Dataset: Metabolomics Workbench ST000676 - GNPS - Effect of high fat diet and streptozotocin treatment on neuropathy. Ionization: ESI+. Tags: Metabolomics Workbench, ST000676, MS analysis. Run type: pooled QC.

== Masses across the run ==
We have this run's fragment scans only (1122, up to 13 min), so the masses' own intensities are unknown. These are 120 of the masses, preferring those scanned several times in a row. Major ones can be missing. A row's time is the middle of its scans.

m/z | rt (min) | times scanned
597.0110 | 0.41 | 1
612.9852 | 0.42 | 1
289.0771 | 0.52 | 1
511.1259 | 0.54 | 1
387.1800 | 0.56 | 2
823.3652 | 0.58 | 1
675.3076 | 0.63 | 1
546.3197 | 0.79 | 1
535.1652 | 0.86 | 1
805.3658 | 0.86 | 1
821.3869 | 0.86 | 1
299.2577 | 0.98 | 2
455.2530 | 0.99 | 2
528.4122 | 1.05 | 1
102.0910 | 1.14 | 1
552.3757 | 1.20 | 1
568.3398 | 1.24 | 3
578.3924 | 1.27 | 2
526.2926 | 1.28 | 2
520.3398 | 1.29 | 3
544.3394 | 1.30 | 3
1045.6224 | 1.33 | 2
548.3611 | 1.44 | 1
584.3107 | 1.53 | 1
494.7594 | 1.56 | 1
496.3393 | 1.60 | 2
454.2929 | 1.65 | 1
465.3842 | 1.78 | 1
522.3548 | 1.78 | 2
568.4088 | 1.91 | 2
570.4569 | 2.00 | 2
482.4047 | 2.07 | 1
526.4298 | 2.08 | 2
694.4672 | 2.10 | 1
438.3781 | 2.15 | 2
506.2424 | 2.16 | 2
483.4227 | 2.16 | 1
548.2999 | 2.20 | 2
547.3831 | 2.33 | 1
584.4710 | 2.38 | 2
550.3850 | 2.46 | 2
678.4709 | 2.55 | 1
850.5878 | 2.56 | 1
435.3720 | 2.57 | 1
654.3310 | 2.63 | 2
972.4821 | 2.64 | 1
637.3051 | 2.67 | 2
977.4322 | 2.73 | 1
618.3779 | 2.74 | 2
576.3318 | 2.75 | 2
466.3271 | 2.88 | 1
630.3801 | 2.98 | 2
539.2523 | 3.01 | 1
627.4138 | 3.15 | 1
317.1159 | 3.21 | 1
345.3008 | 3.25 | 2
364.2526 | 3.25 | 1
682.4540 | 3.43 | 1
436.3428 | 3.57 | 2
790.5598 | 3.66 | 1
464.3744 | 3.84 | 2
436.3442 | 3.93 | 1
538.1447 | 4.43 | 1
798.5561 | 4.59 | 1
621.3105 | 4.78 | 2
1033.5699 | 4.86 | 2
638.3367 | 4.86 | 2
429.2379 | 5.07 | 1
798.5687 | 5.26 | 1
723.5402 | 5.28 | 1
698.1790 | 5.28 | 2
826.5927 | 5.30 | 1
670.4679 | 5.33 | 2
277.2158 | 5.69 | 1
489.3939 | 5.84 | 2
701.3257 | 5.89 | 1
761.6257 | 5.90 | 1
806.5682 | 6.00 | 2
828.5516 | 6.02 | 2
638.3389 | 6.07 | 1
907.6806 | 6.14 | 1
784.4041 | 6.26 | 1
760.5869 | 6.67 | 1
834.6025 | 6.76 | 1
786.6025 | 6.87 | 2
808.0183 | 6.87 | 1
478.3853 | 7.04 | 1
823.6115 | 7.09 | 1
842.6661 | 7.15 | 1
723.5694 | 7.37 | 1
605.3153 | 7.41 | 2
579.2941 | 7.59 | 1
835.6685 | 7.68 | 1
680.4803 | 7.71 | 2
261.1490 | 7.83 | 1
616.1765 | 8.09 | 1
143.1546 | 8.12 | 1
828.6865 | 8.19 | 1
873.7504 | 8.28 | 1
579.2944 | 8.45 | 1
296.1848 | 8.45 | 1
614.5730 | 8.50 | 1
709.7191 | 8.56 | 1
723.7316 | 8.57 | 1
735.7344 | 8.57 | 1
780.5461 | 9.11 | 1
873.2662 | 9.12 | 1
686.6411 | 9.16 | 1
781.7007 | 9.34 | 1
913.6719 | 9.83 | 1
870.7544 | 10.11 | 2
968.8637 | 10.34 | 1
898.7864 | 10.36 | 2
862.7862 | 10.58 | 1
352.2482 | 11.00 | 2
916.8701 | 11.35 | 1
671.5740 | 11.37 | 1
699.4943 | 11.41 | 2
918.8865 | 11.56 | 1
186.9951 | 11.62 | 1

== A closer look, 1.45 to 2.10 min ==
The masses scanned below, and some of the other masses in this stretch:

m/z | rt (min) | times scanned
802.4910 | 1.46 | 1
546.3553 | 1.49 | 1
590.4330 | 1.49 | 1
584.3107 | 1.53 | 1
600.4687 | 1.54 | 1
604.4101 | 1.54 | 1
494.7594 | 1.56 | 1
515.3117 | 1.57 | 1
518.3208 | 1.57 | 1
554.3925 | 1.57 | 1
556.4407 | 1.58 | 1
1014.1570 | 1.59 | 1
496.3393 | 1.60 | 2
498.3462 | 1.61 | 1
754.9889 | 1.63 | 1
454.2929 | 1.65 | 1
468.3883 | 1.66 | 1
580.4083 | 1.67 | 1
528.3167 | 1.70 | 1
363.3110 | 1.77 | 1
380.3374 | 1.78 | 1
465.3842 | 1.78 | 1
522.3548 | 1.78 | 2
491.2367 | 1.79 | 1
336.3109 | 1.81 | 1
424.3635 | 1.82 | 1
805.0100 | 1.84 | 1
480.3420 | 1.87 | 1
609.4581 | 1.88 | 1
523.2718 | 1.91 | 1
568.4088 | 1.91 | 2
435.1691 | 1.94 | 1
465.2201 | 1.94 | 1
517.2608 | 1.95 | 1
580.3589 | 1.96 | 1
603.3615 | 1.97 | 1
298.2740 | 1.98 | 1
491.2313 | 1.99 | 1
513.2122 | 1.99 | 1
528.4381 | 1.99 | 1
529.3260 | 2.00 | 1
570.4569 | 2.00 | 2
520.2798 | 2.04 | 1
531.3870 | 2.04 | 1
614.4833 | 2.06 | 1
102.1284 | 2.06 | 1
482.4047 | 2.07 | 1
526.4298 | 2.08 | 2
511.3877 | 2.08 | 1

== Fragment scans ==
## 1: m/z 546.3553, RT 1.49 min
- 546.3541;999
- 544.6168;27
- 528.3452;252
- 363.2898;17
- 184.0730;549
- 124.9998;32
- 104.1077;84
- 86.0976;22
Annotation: [M+H]+ of LPC 20:3, C28H52NO7P (rule-based lipid annotation).
Peaks: m/z 104.1077 C5H14NO+; m/z 124.9998 C2H6O4P+; m/z 184.0730 C5H15NO4P+; m/z 528.3452 C28H51NO6P+; m/z 546.3541 C28H53NO7P+ precursor

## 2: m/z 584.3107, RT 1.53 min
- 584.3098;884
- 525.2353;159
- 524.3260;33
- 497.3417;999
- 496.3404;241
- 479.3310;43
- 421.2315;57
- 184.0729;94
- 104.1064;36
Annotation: Comes out with scan 1, and the two masses fit one molecule, C28H52NO7P, as [M+H]+ there and [M+K]+ here. A weak lead: LPC 20:3, C28H52NO7P, [M+K]+. This ion alone may not settle the call. (p = 0.65).
Peaks: m/z 479.3310 C28H48O4P+; m/z 497.3417 C28H50O5P+; m/z 525.2353 C25H43KO7P+; m/z 584.3098 C28H52KNO7P+ precursor

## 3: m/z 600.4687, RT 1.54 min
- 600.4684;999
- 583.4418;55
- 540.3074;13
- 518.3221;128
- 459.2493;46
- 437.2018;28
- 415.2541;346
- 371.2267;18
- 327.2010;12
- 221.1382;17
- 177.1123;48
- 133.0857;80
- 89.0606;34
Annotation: [M+NH4]+ of C30H62O10; a weak lead is Polidocanol, CCCCCCCCCCCCOCCOCCOCCOCCOCCOCCOCCOCCOCCO or something close to it. (p = 0.66). Likely class: Organooxygen compounds.
Peaks: m/z 89.0606 C4H9O2+; m/z 133.0857 C6H13O3+; m/z 177.1123 C8H17O4+; m/z 221.1382 C10H21O5+; m/z 371.2267 C16H35O9+; m/z 415.2541 C18H39O10+; m/z 583.4418 C30H63O10+; m/z 600.4684 C30H66NO10+ precursor

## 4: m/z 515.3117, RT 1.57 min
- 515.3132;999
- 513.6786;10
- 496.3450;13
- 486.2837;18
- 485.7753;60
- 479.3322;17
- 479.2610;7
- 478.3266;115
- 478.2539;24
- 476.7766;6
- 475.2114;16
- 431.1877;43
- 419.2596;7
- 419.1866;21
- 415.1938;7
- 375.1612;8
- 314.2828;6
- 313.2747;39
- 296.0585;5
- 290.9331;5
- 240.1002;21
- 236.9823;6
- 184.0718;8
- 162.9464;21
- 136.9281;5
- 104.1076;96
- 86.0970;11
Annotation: Low-mass fragments fit 104.1076 C5H14NO+, 86.0970 C5H12N+.

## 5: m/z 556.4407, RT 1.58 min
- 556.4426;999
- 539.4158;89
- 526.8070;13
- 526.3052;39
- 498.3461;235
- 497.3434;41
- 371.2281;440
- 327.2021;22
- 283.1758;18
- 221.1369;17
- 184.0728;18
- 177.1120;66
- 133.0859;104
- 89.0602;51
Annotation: [M+NH4]+ of C28H58O9; a weak lead is Octaethylene glycol monododecyl ether, CCCCCCCCCCCCOCCOCCOCCOCCOCCOCCOCCOCCO or something close to it. (p = 0.57). Likely class: Organooxygen compounds.
Peaks: m/z 89.0602 C4H9O2+; m/z 133.0859 C6H13O3+; m/z 177.1120 C8H17O4+; m/z 283.1758 C12H27O7+; m/z 327.2021 C14H31O8+; m/z 371.2281 C16H35O9+; m/z 539.4158 C28H59O9+; m/z 556.4426 C28H62NO9+ precursor

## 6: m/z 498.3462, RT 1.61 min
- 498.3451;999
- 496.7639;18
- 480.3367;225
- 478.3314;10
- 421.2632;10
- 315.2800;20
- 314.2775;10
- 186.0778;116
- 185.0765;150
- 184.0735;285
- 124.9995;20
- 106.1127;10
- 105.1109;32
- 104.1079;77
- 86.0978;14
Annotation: Ion formula C24H51NO7P+; adduct and structure open. The selected precursor is its M+2 isotope peak.

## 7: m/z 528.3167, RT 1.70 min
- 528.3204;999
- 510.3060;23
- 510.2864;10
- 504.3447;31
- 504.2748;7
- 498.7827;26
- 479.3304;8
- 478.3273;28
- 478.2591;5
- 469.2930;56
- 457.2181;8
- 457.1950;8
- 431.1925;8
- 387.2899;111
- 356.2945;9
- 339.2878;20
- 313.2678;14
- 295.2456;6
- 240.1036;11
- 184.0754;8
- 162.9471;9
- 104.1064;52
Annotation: Mass differences fit H2O to 510.3060. Low-mass fragments fit 104.1064 C5H14NO+.

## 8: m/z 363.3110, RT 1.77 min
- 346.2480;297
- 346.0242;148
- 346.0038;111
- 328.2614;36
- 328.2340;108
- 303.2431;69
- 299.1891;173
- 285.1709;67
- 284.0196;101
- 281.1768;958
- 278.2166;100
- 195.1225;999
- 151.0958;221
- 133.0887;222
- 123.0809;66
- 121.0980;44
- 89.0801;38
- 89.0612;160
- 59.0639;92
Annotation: Ion formula C20H43O5+; adduct and structure open. A better scan would help confirm this.

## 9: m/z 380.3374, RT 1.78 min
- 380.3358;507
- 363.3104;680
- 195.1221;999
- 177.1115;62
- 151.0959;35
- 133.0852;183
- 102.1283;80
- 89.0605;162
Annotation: [M+NH4]+ of C20H42O5; probably 3,6,9,12-Tetraoxatetracosan-1-ol, CCCCCCCCCCCCOCCOCCOCCOCCO or a near isomer. (p = 0.79). Likely class: Organooxygen compounds.
Peaks: m/z 195.1221 C8H19O5+; m/z 363.3104 C20H43O5+; m/z 380.3358 C20H46NO5+ precursor

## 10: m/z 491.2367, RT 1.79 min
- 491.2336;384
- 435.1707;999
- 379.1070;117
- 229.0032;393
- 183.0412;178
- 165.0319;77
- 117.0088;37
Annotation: Best ion formula, uncertain: C23H41O7P2+. (p = 0.59). Likely class: Benzene and substituted derivatives.
Peaks: m/z 165.0319 C5H10O4P+; m/z 229.0032 C5H11O6P2+; m/z 379.1070 C15H25O7P2+; m/z 435.1707 C19H33O7P2+; m/z 491.2336 C23H41O7P2+ precursor

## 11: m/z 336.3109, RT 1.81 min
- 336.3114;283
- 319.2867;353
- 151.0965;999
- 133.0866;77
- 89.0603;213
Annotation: [M+NH4]+ of C18H38O4; probably Triethylene Glycol Monododecyl Ether, CCCCCCCCCCCCOCCOCCOCCO or a near isomer. (p = 0.80). Likely class: Organooxygen compounds.
Peaks: m/z 151.0965 C6H15O4+; m/z 336.3114 C18H42NO4+ precursor

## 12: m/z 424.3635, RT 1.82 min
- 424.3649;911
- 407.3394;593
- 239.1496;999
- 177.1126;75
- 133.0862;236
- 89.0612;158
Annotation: [M+NH4]+ of C22H46O6; probably Laureth-5, CCCCCCCCCCCCOCCOCCOCCOCCOCCO or a near isomer. (p = 0.78).
Peaks: m/z 239.1496 C10H23O6+; m/z 424.3649 C22H50NO6+ precursor

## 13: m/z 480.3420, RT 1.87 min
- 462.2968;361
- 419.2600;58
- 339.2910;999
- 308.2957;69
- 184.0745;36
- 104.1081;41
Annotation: Best ion formula, uncertain: C24H51NO6P+. (p = 0.57).
Peaks: m/z 308.2957 C20H38NO+; m/z 339.2910 C21H39O3+

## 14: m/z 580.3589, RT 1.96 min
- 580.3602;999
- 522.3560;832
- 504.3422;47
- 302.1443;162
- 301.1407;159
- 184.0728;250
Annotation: Tentative formulas, best first: C28H55NO9P+, score 0.25.

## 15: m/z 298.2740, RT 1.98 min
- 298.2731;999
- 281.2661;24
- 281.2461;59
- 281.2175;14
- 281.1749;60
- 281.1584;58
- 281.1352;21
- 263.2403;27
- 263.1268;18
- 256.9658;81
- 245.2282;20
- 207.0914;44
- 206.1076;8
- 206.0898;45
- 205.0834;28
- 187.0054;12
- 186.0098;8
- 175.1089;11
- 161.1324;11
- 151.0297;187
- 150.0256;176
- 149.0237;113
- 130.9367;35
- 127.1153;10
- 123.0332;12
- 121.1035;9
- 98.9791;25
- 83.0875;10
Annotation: Ion formula C18H36NO2+; adduct and structure open. A better scan would help confirm this.

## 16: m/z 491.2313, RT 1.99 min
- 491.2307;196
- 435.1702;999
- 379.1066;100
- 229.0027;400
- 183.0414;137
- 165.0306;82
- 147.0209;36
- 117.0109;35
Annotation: Best ion formula, uncertain: C23H41O7P2+. (p = 0.59).
Peaks: m/z 165.0306 C5H10O4P+; m/z 229.0027 C5H11O6P2+; m/z 379.1066 C15H25O7P2+; m/z 435.1702 C19H33O7P2+; m/z 491.2307 C23H41O7P2+ precursor

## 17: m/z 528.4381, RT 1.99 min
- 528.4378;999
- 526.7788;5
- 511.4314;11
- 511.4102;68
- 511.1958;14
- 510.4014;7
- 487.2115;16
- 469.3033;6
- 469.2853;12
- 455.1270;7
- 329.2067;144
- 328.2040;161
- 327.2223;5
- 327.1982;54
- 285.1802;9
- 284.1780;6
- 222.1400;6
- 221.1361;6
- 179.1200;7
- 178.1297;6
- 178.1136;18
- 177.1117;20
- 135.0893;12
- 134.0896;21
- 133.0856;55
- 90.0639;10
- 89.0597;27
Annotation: Best ion formula, uncertain: C27H60NO8+. The selected precursor is its M+2 isotope peak.

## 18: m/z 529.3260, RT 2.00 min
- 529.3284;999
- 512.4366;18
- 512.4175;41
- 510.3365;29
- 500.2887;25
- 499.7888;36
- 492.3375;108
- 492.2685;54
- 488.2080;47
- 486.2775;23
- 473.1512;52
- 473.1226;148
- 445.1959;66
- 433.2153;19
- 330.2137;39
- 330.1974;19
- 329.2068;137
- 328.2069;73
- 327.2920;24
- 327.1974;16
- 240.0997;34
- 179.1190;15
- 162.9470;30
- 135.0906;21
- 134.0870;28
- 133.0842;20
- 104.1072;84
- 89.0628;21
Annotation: Low-mass fragments fit 104.1072 C5H14NO+.

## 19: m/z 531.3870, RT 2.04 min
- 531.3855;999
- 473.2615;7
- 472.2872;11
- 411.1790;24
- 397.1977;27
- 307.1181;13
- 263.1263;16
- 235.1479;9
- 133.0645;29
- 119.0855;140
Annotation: Likely formula C27H56O8 ([M+Na]+, ion C27H56NaO8+). (p = 0.86). Likely class: Organooxygen compounds. This ion alone may not settle the call.
Peaks: m/z 119.0855 C9H11+; m/z 133.0645 C9H9O+; m/z 531.3855 C27H56NaO8+ precursor

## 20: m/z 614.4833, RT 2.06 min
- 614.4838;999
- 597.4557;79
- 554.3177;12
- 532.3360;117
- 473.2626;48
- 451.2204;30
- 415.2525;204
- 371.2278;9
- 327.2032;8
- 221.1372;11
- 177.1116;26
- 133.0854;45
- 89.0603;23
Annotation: Likely formula C31H64O10 ([M+NH4]+, ion C31H68NO10+). (p = 0.85).
Ranked candidates for C31H64O10 [M+NH4]+: CCCCCCCCCCCCCOCCOCCOCCOCCOCCOCCOCCOCCOCCO: 0.17; CC(C)CCCCCCCCCCOCCOCCOCCOCCOCCOCCOCCOCCOCCO: 0.07; CCCCCCCCCCCC(C)OCCOCCOCCOCCOCCOCCOCCOCCOCCO (in silico): 0.06; other: 0.70
Peaks: m/z 89.0603 C4H9O2+; m/z 133.0854 C6H13O3+; m/z 177.1116 C8H17O4+; m/z 221.1372 C10H21O5+; m/z 371.2278 C16H35O9+; m/z 415.2525 C18H39O10+; m/z 597.4557 C31H65O10+; m/z 614.4838 C31H68NO10+ precursor

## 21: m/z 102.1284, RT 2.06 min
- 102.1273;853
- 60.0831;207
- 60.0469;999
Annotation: Best ion formula, uncertain: C6H16N+. Much of the strong signal is not assigned to this ion.

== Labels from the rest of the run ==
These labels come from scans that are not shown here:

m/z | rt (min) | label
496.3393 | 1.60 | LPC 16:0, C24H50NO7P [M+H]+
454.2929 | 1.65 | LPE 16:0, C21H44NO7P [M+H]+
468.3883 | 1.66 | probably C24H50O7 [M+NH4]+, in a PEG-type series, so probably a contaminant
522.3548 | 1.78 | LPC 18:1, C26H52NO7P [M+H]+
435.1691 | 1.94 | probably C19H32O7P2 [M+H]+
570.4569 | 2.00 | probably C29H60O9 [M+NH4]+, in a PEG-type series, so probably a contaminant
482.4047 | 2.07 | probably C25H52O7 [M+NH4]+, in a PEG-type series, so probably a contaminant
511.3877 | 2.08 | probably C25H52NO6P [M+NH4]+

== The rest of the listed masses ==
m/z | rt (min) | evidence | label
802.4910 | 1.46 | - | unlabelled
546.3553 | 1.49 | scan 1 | LPC 20:3, C28H52NO7P [M+H]+
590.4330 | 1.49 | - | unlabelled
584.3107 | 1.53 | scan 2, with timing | probably [M+K]+ of the molecule that gives 546.3553 (LPC 20:3)
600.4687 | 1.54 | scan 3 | tentatively Polidocanol or an isomer, C30H62O10 [M+NH4]+, usually a lab contaminant
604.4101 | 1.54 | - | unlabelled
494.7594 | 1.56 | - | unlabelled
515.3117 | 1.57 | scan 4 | unlabelled
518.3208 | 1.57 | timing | probably [M+Na]+ of the molecule that gives 496.3393 (LPC 16:0)
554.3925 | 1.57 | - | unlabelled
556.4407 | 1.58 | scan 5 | tentatively Octaethylene glycol monododecyl ether or an isomer, C28H58O9 [M+NH4]+, usually a lab contaminant
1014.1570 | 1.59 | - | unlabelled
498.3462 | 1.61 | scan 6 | perhaps an isotope peak of C24H51NO7P+
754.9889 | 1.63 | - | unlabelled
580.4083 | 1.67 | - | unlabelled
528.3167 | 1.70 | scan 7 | unlabelled
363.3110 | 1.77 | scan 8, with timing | probably [M+H]+ of the molecule that gives 380.3374 (likely 3,6,9,12-Tetraoxatetracosan-1-ol or an isomer), usually a lab contaminant
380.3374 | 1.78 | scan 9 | likely 3,6,9,12-Tetraoxatetracosan-1-ol or an isomer, C20H42O5 [M+NH4]+, usually a lab contaminant
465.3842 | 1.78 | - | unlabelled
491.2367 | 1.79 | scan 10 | tentatively C23H41O7P2+
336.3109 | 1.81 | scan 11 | likely Triethylene Glycol Monododecyl Ether or an isomer, C18H38O4 [M+NH4]+, usually a lab contaminant
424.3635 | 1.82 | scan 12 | likely Laureth-5 or an isomer, C22H46O6 [M+NH4]+, usually a lab contaminant
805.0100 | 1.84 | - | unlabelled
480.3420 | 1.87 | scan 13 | tentatively C24H51NO6P+
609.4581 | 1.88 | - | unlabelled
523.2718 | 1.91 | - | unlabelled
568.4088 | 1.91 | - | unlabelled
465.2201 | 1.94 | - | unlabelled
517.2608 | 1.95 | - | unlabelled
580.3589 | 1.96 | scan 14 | unlabelled
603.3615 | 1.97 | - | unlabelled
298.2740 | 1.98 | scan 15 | probably C18H36NO2+
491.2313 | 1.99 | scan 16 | tentatively C23H41O7P2+
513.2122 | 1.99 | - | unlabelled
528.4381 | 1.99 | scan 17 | perhaps an isotope peak of C27H60NO8+
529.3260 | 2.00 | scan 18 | unlabelled
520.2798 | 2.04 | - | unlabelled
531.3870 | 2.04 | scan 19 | probably C27H56O8 [M+Na]+
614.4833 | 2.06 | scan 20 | probably C31H64O10 [M+NH4]+, in a PEG-type series, so probably a contaminant
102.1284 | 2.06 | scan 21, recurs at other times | tentatively C6H16N+ (the spectrum may be mixed) (perhaps background, or a peak's tail)
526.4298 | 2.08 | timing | probably [M+NH4]+ of the molecule that gives 531.3870 (C27H56O8)

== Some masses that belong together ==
- At 1.49 min, 2 masses probably come from one molecule, LPC 20:3 (C28H52NO7P): 546.3553 [M+H]+ and 584.3107 [M+K]+.
- At 1.60 min, 2 masses probably come from one molecule, LPC 16:0 (C24H50NO7P): 496.3393 [M+H]+ and 518.3208 [M+Na]+.
- At 1.78 min, 2 masses probably come from one molecule, likely 3,6,9,12-Tetraoxatetracosan-1-ol or an isomer (C20H42O5), usually a lab contaminant: 380.3374 [M+NH4]+ and 363.3110 [M+H]+.
- At 2.04 min, 2 masses probably come from one molecule, C27H56O8: 531.3870 [M+Na]+ and 526.4298 [M+NH4]+.